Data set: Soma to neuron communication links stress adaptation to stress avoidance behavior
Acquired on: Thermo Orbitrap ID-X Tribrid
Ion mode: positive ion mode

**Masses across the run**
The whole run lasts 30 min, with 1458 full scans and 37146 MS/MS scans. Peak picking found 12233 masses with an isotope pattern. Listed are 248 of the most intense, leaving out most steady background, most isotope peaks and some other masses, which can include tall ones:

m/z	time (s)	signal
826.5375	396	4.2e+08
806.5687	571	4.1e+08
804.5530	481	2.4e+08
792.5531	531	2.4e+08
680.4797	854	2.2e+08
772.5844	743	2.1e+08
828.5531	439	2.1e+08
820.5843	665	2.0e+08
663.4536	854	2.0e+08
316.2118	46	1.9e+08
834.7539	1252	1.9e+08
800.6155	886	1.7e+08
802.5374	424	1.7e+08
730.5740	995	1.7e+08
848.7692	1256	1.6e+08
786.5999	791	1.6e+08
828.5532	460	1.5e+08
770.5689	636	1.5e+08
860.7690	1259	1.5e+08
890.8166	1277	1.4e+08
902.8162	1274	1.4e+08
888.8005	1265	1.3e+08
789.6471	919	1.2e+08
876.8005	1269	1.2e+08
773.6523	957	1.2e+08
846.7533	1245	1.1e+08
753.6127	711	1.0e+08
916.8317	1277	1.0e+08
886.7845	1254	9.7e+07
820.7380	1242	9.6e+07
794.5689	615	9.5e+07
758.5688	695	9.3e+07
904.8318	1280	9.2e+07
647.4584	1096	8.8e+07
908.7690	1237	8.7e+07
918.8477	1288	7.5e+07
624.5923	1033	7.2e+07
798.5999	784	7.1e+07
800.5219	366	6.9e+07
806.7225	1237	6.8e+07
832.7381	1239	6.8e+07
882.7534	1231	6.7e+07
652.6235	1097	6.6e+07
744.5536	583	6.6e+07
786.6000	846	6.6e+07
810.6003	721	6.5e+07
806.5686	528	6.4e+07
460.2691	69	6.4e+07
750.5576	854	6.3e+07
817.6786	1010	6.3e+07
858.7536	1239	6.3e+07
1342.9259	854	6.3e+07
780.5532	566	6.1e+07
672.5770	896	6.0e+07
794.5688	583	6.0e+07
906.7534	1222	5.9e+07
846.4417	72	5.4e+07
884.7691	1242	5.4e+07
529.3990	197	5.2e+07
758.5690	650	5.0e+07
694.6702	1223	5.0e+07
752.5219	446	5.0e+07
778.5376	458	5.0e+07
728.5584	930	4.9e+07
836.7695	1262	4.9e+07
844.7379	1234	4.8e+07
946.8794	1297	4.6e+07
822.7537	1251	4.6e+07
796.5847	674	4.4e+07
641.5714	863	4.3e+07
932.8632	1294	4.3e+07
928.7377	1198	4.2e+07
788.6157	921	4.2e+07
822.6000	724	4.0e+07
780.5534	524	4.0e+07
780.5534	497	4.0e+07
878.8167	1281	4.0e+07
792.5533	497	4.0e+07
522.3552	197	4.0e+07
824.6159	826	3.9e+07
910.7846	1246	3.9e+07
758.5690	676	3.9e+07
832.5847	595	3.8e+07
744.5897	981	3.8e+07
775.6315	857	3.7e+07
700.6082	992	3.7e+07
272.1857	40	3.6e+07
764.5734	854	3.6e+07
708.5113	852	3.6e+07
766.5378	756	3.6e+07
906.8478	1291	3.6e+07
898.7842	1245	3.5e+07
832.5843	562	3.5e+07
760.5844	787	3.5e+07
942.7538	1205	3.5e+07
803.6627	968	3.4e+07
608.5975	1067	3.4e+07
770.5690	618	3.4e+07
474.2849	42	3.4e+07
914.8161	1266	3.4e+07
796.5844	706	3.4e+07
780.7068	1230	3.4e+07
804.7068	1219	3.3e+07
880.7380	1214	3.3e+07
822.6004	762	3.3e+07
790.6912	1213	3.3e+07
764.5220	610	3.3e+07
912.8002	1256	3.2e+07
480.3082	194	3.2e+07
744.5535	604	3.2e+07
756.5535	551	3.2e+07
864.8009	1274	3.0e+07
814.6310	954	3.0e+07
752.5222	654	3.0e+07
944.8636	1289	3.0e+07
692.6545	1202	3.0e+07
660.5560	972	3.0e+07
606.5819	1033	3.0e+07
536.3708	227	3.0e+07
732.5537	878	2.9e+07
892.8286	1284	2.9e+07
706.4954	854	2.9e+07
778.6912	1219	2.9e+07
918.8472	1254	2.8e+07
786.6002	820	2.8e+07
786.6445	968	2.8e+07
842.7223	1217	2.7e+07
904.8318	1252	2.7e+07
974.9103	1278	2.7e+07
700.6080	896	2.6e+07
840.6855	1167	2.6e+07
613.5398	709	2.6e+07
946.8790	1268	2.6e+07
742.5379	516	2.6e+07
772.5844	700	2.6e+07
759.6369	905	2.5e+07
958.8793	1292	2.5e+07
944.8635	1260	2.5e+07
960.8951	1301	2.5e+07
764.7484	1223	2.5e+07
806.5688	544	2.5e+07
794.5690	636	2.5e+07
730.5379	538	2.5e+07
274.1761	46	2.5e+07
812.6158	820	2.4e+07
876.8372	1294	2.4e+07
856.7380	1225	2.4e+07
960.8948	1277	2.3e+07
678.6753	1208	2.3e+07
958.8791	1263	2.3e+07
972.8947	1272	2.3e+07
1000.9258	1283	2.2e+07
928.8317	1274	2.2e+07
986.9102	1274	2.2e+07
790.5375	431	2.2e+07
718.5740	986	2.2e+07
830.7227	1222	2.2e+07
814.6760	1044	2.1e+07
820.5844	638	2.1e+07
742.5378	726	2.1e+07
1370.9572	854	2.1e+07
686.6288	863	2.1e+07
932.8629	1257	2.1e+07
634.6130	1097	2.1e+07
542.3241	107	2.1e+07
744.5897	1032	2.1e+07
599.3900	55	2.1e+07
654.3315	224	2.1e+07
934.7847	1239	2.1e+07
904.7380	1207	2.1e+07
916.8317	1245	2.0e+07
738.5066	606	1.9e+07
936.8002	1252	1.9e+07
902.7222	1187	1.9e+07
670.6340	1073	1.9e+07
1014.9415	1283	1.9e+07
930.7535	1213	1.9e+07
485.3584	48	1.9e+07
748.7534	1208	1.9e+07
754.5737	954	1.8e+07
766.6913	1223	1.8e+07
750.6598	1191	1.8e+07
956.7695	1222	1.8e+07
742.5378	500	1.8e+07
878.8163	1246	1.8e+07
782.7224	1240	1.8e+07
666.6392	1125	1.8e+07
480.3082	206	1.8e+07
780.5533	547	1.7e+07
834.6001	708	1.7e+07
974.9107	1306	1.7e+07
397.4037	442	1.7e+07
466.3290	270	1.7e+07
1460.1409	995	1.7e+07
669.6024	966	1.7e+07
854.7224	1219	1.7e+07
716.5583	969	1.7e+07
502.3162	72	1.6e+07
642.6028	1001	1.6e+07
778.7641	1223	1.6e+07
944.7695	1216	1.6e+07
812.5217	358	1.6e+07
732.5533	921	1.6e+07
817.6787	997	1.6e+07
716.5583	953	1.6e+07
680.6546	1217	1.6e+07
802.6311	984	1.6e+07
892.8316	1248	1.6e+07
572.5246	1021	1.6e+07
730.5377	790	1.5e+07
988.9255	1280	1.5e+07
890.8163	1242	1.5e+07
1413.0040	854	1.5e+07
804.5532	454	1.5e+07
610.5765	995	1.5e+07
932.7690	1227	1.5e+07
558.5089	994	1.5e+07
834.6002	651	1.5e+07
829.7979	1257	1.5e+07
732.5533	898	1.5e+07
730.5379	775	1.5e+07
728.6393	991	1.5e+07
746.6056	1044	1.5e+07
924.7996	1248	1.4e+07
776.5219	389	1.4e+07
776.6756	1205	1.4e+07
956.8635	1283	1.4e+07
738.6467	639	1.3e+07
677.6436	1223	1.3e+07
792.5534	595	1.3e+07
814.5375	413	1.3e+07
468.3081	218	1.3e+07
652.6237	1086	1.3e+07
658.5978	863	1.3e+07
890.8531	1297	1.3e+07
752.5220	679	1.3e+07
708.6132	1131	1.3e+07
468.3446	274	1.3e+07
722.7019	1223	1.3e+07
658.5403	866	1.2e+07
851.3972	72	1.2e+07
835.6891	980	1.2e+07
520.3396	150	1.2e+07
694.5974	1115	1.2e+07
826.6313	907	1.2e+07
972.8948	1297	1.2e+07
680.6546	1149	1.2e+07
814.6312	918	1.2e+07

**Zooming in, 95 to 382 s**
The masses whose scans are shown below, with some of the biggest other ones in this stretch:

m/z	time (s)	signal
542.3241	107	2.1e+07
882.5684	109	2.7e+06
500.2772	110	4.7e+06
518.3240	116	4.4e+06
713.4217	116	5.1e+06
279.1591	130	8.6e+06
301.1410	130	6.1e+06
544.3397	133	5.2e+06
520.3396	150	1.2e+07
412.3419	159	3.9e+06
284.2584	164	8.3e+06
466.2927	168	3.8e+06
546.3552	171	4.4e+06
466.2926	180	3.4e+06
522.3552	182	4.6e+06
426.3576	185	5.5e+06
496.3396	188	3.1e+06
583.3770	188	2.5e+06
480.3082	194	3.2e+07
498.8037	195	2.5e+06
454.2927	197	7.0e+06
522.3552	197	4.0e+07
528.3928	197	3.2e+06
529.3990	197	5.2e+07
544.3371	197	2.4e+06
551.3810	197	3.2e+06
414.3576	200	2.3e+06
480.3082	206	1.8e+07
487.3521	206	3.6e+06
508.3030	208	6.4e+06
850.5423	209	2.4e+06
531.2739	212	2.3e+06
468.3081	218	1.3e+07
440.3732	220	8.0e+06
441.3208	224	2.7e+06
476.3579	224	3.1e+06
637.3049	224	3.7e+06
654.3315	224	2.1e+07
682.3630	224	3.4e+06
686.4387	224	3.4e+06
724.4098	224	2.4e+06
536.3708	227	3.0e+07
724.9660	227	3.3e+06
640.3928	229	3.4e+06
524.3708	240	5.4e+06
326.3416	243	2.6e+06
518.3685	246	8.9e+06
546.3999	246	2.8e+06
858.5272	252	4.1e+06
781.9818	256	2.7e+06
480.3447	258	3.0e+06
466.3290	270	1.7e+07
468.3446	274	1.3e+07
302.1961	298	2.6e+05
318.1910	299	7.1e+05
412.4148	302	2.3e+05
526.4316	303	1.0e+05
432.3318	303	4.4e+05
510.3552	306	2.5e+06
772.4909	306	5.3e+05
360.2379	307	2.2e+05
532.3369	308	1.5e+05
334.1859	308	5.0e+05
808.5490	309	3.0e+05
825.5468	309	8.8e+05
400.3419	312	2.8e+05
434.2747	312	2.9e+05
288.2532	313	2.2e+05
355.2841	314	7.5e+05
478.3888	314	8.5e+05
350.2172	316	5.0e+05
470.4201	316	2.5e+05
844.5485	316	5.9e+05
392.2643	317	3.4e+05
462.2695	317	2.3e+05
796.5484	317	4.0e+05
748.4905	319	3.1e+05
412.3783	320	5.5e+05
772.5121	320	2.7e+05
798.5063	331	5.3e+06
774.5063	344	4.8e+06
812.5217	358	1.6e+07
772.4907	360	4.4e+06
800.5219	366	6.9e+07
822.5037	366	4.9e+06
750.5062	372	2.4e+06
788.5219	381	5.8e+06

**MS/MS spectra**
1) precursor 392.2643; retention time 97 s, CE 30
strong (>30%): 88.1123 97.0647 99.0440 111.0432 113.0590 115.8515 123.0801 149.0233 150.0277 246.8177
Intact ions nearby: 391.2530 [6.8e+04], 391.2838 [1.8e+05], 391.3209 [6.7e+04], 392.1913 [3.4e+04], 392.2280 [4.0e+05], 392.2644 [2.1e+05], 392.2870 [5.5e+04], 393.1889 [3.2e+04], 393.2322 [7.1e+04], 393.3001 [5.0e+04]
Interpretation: Tentative composition C19H38NO7+. Estimated probability 0.61. The spectrum may be mixed.

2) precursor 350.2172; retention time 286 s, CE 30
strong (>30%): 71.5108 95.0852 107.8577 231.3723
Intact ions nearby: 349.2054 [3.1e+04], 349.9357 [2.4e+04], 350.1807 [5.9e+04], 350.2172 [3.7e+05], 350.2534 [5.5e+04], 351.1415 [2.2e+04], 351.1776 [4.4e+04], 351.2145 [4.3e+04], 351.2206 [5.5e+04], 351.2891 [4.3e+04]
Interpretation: Tentative composition C16H32NO7+. This scan alone may not settle the call. Much of the strong signal is not assigned to this ion.

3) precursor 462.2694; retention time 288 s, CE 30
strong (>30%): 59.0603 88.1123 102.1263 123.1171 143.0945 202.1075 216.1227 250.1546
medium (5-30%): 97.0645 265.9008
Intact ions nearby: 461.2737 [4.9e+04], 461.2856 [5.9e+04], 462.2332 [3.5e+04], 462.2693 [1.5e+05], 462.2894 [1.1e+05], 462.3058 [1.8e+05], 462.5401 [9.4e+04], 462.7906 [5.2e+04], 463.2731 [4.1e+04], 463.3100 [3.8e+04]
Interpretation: Low-mass fragments fit 97.0645 C6H9O+, 88.1123 C5H14N+, 59.0603 C2H7N2+. No formula scored well. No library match. The spectrum may be mixed.

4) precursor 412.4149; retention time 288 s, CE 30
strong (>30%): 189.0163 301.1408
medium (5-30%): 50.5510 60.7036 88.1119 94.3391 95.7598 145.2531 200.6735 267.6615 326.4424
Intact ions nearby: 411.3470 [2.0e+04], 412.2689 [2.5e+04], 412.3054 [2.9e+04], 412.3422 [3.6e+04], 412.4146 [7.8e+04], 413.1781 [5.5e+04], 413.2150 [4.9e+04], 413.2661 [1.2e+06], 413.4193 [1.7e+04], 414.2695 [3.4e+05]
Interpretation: The ion is C26H54NO2+. This ion alone may not settle the call. Much of the strong signal is not assigned to this ion. The spectrum may be mixed.

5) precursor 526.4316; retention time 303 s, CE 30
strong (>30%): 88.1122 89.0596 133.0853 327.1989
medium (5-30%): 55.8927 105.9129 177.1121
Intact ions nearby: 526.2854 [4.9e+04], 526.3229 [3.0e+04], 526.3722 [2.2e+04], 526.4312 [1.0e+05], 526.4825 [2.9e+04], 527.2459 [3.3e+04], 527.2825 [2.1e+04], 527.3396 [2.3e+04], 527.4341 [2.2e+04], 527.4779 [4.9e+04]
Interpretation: The ion is C27H60NO8+. Estimated probability 0.99. Likely class: Organooxygen compounds.

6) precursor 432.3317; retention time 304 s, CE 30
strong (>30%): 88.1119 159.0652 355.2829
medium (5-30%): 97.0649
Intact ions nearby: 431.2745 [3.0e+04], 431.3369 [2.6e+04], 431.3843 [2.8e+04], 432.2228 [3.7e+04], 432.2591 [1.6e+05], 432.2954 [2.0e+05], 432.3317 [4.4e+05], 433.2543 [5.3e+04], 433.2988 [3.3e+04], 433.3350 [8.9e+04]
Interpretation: The ion is C23H46NO6+. Estimated probability 0.98.

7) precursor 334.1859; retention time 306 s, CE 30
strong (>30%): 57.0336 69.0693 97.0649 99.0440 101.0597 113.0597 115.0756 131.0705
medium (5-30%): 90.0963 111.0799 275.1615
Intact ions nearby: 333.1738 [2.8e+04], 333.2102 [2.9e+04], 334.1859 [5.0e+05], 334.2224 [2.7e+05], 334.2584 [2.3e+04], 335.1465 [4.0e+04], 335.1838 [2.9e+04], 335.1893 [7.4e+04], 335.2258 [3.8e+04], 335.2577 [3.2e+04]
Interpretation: Peaks explained: 131.0705 C6H11O3+, 113.0597 C6H9O2+, 101.0597 C5H9O2+, 97.0649 C6H9O+. The ion is C15H28NO7+. Estimated probability 0.97.

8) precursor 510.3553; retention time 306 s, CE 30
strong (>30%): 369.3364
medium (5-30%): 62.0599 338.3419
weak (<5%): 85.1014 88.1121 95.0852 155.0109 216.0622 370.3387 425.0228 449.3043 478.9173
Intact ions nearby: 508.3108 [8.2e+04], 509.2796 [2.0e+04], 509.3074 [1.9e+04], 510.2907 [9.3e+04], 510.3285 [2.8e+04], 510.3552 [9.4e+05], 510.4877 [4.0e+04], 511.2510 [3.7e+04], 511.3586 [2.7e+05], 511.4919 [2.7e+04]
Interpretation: Peaks explained: 369.3364 C23H45O3+, 338.3419 C22H44NO+, 62.0599 C2H8NO+. [M+H]+ of LPE 20:0, C25H52NO7P (rule-based lipid annotation).

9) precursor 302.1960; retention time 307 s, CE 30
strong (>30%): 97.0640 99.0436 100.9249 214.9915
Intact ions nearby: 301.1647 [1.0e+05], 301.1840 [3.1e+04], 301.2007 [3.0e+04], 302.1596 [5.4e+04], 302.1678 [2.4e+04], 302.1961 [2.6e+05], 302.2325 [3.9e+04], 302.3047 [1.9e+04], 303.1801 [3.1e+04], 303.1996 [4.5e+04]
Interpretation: The ion is C15H28NO5+. Estimated probability 0.96.

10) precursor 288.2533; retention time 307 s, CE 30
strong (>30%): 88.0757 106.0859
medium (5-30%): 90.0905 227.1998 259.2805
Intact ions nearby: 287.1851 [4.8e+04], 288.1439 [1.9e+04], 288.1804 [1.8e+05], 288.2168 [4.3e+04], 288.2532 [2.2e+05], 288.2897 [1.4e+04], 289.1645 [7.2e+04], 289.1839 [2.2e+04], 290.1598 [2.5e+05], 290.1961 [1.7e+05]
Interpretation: [M+H]+ of C16H33NO3: Lauryl diethanolamide, CCCCCCCCCCCC(=O)N(CCO)CCO, or an isomer much like it. Estimated probability 0.98. Likely class: Fatty Acyls.
Ranked candidates for C16H33NO3 [M+H]+:
Lauryl diethanolamide, CCCCCCCCCCCC(=O)N(CCO)CCO 0.16
none of these 0.84

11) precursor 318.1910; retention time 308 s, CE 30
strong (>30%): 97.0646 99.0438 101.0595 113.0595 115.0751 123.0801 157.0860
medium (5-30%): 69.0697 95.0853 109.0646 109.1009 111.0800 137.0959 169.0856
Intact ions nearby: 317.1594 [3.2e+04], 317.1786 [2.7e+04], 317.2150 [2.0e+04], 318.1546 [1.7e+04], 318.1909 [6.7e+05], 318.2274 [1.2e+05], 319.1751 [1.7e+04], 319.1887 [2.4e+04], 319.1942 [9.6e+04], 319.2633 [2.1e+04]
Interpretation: The ion is C15H28NO6+. Estimated probability 0.94.

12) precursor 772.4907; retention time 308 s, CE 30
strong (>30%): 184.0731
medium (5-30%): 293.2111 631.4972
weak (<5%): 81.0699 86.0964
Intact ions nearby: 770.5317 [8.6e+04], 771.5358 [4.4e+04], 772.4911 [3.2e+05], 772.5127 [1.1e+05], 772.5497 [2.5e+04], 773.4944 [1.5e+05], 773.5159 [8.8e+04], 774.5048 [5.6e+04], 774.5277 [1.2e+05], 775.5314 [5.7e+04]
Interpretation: Peaks explained: 293.2111 C18H29O3+, 184.0731 C5H15NO4P+. Lipid: PC 36:9 (C44H70NO8P, [M+H]+). Only the total of carbons and double bonds is known.

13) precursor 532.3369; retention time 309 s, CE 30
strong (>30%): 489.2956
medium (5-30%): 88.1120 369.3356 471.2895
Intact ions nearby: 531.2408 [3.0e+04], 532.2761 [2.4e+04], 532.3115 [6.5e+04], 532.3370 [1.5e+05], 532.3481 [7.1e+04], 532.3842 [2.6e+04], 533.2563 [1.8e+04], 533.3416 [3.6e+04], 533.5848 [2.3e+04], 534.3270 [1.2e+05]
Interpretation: Comes out with scan 8, and the two masses fit one molecule, C25H52NO7P, as [M+H]+ there and [M+Na]+ here. Fragments: 489.2956 C23H47NaO7P+, 369.3356 C23H45O3+, 88.1120 C5H14N+. Probably LPE 20:0, C25H52NO7P, as [M+Na]+. Estimated probability 0.72. The spectrum may be mixed.

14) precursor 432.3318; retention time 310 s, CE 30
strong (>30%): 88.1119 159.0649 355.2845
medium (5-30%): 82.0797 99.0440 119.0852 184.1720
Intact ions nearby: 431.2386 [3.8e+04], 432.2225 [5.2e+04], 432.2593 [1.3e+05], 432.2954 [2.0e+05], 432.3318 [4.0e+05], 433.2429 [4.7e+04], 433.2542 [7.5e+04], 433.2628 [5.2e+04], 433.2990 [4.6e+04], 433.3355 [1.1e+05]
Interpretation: Assigned ions: 355.2845 C21H39O4+, 159.0649 C7H11O4+, 119.0852 C9H11+, 99.0440 C5H7O2+. The ion is C23H46NO6+. Estimated probability 0.98. Likely class: Glycerolipids.

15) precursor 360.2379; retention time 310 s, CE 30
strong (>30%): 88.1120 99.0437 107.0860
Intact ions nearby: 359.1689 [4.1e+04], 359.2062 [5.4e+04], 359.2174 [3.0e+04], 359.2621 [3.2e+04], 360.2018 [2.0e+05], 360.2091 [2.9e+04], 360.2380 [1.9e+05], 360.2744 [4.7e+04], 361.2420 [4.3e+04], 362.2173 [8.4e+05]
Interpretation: The ion is C18H34NO6+. Estimated probability 0.92.

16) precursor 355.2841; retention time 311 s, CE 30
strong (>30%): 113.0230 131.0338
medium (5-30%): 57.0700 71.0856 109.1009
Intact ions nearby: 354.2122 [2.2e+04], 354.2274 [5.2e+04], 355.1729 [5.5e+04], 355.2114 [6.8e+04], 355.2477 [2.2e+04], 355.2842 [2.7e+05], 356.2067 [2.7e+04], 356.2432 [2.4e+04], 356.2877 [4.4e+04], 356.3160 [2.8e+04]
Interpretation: C21H39O4+; most likely C21H38O4 as [M+H]+. No structure assigned. Estimated probability 0.98. Likely class: Fatty Acyls.

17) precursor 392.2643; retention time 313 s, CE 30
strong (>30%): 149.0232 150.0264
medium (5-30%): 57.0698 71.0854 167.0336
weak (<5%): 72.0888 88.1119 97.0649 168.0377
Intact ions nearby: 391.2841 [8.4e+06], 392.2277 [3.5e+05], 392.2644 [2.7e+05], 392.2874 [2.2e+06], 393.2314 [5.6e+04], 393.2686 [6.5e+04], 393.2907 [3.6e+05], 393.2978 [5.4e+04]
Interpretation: Tentative composition C19H38NO7+. This ion alone may not settle the call. Estimated probability 0.60. The spectrum may be mixed.

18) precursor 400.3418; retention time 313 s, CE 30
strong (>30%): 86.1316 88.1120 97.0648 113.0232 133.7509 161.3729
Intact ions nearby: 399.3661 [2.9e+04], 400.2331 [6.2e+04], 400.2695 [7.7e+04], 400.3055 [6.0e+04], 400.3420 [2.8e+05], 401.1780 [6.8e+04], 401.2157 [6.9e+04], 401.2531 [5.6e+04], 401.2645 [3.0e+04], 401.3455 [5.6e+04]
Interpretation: Fragments: 113.0232 C5H5O3+, 97.0648 C6H9O+, 88.1120 C5H14N+. The ion is C23H46NO4+. Estimated probability 0.97.

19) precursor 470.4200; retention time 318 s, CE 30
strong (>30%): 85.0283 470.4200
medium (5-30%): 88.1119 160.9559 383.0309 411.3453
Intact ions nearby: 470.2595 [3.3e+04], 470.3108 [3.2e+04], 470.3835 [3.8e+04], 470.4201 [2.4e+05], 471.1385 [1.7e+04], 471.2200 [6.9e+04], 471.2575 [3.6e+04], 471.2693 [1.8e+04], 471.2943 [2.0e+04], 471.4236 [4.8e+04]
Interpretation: The ion is C28H56NO4+. Estimated probability 0.97. Likely class: Fatty Acyls.

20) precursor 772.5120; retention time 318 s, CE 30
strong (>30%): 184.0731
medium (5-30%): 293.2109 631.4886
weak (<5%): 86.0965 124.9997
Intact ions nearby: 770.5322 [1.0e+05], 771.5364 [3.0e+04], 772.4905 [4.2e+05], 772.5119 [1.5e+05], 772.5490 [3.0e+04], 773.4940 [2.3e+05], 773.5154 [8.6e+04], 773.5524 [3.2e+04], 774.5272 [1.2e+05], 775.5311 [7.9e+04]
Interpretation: Fragment formulas: 293.2109 C18H29O3+, 184.0731 C5H15NO4P+. The ion is C41H75NO10P+. Estimated probability 0.99. Likely class: Glycerophospholipids.

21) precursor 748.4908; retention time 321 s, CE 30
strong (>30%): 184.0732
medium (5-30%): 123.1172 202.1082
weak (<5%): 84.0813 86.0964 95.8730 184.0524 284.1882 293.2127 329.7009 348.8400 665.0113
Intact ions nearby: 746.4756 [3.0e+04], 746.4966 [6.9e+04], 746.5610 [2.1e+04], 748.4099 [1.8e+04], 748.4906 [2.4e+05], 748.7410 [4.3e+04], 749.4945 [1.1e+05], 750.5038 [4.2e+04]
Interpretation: Lipid: PC 34:7 (C42H70NO8P, [M+H]+). Only the total of carbons and double bonds is known.

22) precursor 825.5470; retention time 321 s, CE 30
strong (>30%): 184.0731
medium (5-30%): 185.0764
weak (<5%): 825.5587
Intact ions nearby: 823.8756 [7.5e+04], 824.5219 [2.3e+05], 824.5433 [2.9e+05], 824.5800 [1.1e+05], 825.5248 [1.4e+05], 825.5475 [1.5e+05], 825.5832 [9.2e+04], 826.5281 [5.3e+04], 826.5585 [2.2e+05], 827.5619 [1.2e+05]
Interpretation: The ion is C45H79NO10P+. What was isolated is the M+1 isotope of that ion. Estimated probability 0.97. The spectrum may be mixed.

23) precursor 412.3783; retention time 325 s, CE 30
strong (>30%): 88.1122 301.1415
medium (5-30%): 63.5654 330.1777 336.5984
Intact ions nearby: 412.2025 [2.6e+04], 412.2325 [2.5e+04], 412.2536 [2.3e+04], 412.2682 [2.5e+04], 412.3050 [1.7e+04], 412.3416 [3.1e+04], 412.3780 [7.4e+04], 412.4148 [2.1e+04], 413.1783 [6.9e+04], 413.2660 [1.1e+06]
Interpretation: Tentative composition C25H50NO3+. This scan alone may not settle the call. Much of the strong signal is not assigned to this ion. The spectrum may be mixed.

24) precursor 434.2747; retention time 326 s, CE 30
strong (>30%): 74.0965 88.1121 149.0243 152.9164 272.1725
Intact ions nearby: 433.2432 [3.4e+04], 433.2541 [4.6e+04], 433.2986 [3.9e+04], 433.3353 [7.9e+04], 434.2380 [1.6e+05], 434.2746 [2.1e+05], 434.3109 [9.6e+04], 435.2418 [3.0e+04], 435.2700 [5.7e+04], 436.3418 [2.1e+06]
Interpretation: Tentative composition C21H40NO8+. This scan alone may not settle the call. Estimated probability 0.83. The spectrum may be mixed.

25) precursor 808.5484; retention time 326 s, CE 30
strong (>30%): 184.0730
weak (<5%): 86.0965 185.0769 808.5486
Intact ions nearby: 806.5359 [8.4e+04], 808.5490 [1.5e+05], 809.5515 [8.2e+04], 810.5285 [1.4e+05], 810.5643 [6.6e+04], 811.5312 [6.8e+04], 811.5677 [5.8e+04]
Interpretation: Tentative composition C45H79NO9P+.

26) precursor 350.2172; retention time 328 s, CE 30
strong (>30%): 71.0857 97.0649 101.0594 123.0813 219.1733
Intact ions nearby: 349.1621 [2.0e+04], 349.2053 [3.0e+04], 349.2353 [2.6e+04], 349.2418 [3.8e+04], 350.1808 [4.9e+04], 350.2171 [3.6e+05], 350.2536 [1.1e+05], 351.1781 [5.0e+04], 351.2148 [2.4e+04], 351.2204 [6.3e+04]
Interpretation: Tentative composition C16H32NO7+. This ion alone may not settle the call. Estimated probability 0.83.

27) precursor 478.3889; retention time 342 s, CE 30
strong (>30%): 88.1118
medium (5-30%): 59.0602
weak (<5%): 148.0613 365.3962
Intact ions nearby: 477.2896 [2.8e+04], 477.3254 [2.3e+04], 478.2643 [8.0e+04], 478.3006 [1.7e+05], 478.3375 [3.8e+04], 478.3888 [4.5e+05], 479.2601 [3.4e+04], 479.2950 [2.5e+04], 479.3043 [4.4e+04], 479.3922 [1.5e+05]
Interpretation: The ion is C29H52NO4+. Estimated probability 0.91. Likely class: Steroids and steroid derivatives.

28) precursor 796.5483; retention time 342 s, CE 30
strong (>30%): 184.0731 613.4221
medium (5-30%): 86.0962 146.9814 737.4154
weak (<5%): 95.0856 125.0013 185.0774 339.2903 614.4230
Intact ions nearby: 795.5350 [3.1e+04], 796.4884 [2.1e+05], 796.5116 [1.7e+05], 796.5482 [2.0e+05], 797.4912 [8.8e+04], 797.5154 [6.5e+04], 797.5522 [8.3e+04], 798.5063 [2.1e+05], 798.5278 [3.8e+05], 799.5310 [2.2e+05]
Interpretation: A weak lead: PC 36:5;O, C44H78NO9P, [M+H]+. Estimated probability 0.69. The spectrum may be mixed.

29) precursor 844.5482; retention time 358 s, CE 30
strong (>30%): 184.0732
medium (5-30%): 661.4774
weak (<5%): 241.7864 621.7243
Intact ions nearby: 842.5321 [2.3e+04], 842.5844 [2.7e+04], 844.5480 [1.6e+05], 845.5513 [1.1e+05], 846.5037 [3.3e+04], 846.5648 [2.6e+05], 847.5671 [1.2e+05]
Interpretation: C48H79NO9P+; most likely C48H78NO9P as [M+H]+. No structure assigned. Estimated probability 0.78. Likely class: Glycerophospholipids.

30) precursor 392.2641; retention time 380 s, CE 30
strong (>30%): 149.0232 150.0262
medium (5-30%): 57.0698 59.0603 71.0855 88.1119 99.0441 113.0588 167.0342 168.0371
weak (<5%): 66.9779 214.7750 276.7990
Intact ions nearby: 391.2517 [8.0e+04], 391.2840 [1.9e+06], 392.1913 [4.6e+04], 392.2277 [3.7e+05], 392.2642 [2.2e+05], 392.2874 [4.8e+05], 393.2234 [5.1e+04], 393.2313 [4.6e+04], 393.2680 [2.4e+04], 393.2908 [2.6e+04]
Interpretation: Tentative composition C19H38NO7+. This ion alone may not settle the call. Estimated probability 0.81. The spectrum may be mixed.

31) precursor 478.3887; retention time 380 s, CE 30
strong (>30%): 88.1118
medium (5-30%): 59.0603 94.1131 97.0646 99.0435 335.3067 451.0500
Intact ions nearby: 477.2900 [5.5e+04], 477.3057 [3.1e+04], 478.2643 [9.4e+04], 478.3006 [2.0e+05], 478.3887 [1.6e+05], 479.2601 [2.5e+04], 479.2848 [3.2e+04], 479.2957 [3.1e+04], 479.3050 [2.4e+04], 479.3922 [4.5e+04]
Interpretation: Tentative composition C29H52NO4+. Estimated probability 0.76. The spectrum may be mixed.

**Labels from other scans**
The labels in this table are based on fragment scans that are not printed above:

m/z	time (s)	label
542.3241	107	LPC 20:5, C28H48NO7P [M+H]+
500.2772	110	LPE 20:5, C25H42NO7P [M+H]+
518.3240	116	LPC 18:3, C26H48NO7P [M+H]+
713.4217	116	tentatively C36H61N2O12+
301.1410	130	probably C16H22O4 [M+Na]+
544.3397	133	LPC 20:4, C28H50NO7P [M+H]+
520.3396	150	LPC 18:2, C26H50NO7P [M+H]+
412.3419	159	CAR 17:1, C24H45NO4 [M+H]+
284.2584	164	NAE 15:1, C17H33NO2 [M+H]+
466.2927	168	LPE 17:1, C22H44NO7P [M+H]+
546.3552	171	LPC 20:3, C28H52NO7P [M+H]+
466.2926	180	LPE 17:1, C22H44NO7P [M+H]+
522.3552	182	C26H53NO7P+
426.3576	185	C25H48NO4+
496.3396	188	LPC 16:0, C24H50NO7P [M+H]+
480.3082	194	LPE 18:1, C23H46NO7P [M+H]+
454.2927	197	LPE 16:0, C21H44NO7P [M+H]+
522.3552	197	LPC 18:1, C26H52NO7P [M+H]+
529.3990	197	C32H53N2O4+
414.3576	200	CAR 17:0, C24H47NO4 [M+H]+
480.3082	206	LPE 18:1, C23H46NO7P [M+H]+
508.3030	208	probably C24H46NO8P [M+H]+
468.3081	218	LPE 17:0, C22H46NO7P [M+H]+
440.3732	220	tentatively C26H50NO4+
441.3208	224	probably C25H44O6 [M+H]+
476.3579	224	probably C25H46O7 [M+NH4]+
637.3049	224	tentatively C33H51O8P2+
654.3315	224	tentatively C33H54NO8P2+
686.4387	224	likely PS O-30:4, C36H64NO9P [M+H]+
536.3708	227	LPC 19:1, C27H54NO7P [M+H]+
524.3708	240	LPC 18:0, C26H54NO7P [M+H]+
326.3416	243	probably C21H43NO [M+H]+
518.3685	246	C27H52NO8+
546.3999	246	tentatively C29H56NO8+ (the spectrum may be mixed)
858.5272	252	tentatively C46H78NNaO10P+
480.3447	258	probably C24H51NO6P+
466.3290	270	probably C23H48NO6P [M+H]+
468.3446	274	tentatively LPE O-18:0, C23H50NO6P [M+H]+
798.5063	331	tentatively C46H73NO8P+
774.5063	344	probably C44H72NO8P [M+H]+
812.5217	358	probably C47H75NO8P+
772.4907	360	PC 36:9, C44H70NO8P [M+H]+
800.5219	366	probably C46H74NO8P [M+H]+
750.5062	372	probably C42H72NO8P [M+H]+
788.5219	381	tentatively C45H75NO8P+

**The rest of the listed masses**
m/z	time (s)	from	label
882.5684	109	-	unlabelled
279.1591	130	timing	probably [M+H]+ of the molecule that gives 301.1410 (C16H22O4)
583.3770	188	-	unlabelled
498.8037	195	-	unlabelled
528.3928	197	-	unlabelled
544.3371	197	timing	probably [M+Na]+ of the molecule that gives 522.3552 (LPC 18:1)
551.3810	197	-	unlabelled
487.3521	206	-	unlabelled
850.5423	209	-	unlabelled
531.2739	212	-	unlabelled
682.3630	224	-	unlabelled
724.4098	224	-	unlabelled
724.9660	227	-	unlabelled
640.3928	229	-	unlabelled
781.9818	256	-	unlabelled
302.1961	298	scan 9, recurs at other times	C15H28NO5+ (perhaps background, or a peak's tail)
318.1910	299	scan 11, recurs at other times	C15H28NO6+ (perhaps background, or a peak's tail)
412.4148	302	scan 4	probably C26H54NO2+ (the spectrum may be mixed)
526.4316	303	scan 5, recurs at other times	C27H60NO8+ (perhaps background, or a peak's tail)
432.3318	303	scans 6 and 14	C23H46NO6+
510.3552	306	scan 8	LPE 20:0, C25H52NO7P [M+H]+
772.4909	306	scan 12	PC 36:9, C44H70NO8P [M+H]+
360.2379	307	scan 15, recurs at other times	C18H34NO6+ (perhaps background, or a peak's tail)
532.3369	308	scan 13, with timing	probably [M+Na]+ of the molecule that gives 510.3552 (LPE 20:0)
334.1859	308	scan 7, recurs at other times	C15H28NO7+ (perhaps background, or a peak's tail)
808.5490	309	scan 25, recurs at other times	tentatively C45H79NO9P+ (perhaps background, or a peak's tail)
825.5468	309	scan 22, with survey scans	probably an isotope peak of 824.5433
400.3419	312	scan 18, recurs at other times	C23H46NO4+ (perhaps background, or a peak's tail)
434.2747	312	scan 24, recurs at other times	tentatively C21H40NO8+ (the spectrum may be mixed) (perhaps background, or a peak's tail)
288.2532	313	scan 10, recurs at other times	Lauryl diethanolamide or an isomer, C16H33NO3 [M+H]+, usually a lab contaminant (perhaps background, or a peak's tail)
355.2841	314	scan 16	probably C21H38O4 [M+H]+
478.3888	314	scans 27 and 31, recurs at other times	C29H52NO4+ (perhaps background, or a peak's tail)
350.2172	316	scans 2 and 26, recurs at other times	tentatively C16H32NO7+ (the spectrum may be mixed) (perhaps background, or a peak's tail)
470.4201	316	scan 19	C28H56NO4+
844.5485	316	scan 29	probably C48H78NO9P [M+H]+
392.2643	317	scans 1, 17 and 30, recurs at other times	tentatively C19H38NO7+ (the spectrum may be mixed) (perhaps background, or a peak's tail)
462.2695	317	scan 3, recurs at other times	unlabelled (perhaps background, or a peak's tail)
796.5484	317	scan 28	tentatively PC 36:5;O, C44H78NO9P [M+H]+ (the spectrum may be mixed)
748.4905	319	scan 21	PC 34:7, C42H70NO8P [M+H]+
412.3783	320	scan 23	tentatively C25H50NO3+ (the spectrum may be mixed)
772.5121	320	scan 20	C41H75NO10P+
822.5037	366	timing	probably [M+Na]+ of the molecule that gives 800.5219 (C46H74NO8P)

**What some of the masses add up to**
- At 130 s, 2 masses probably come from one molecule, C16H22O4: 301.1410 [M+Na]+ and 279.1591 [M+H]+.
- At 197 s, 2 masses probably come from one molecule, LPC 18:1 (C26H52NO7P): 522.3552 [M+H]+ and 544.3371 [M+Na]+.
- At 306 s, 2 masses probably come from one molecule, LPE 20:0 (C25H52NO7P): 510.3552 [M+H]+ and 532.3369 [M+Na]+.
- At 366 s, 2 masses probably come from one molecule, C46H74NO8P: 800.5219 [M+H]+ and 822.5037 [M+Na]+.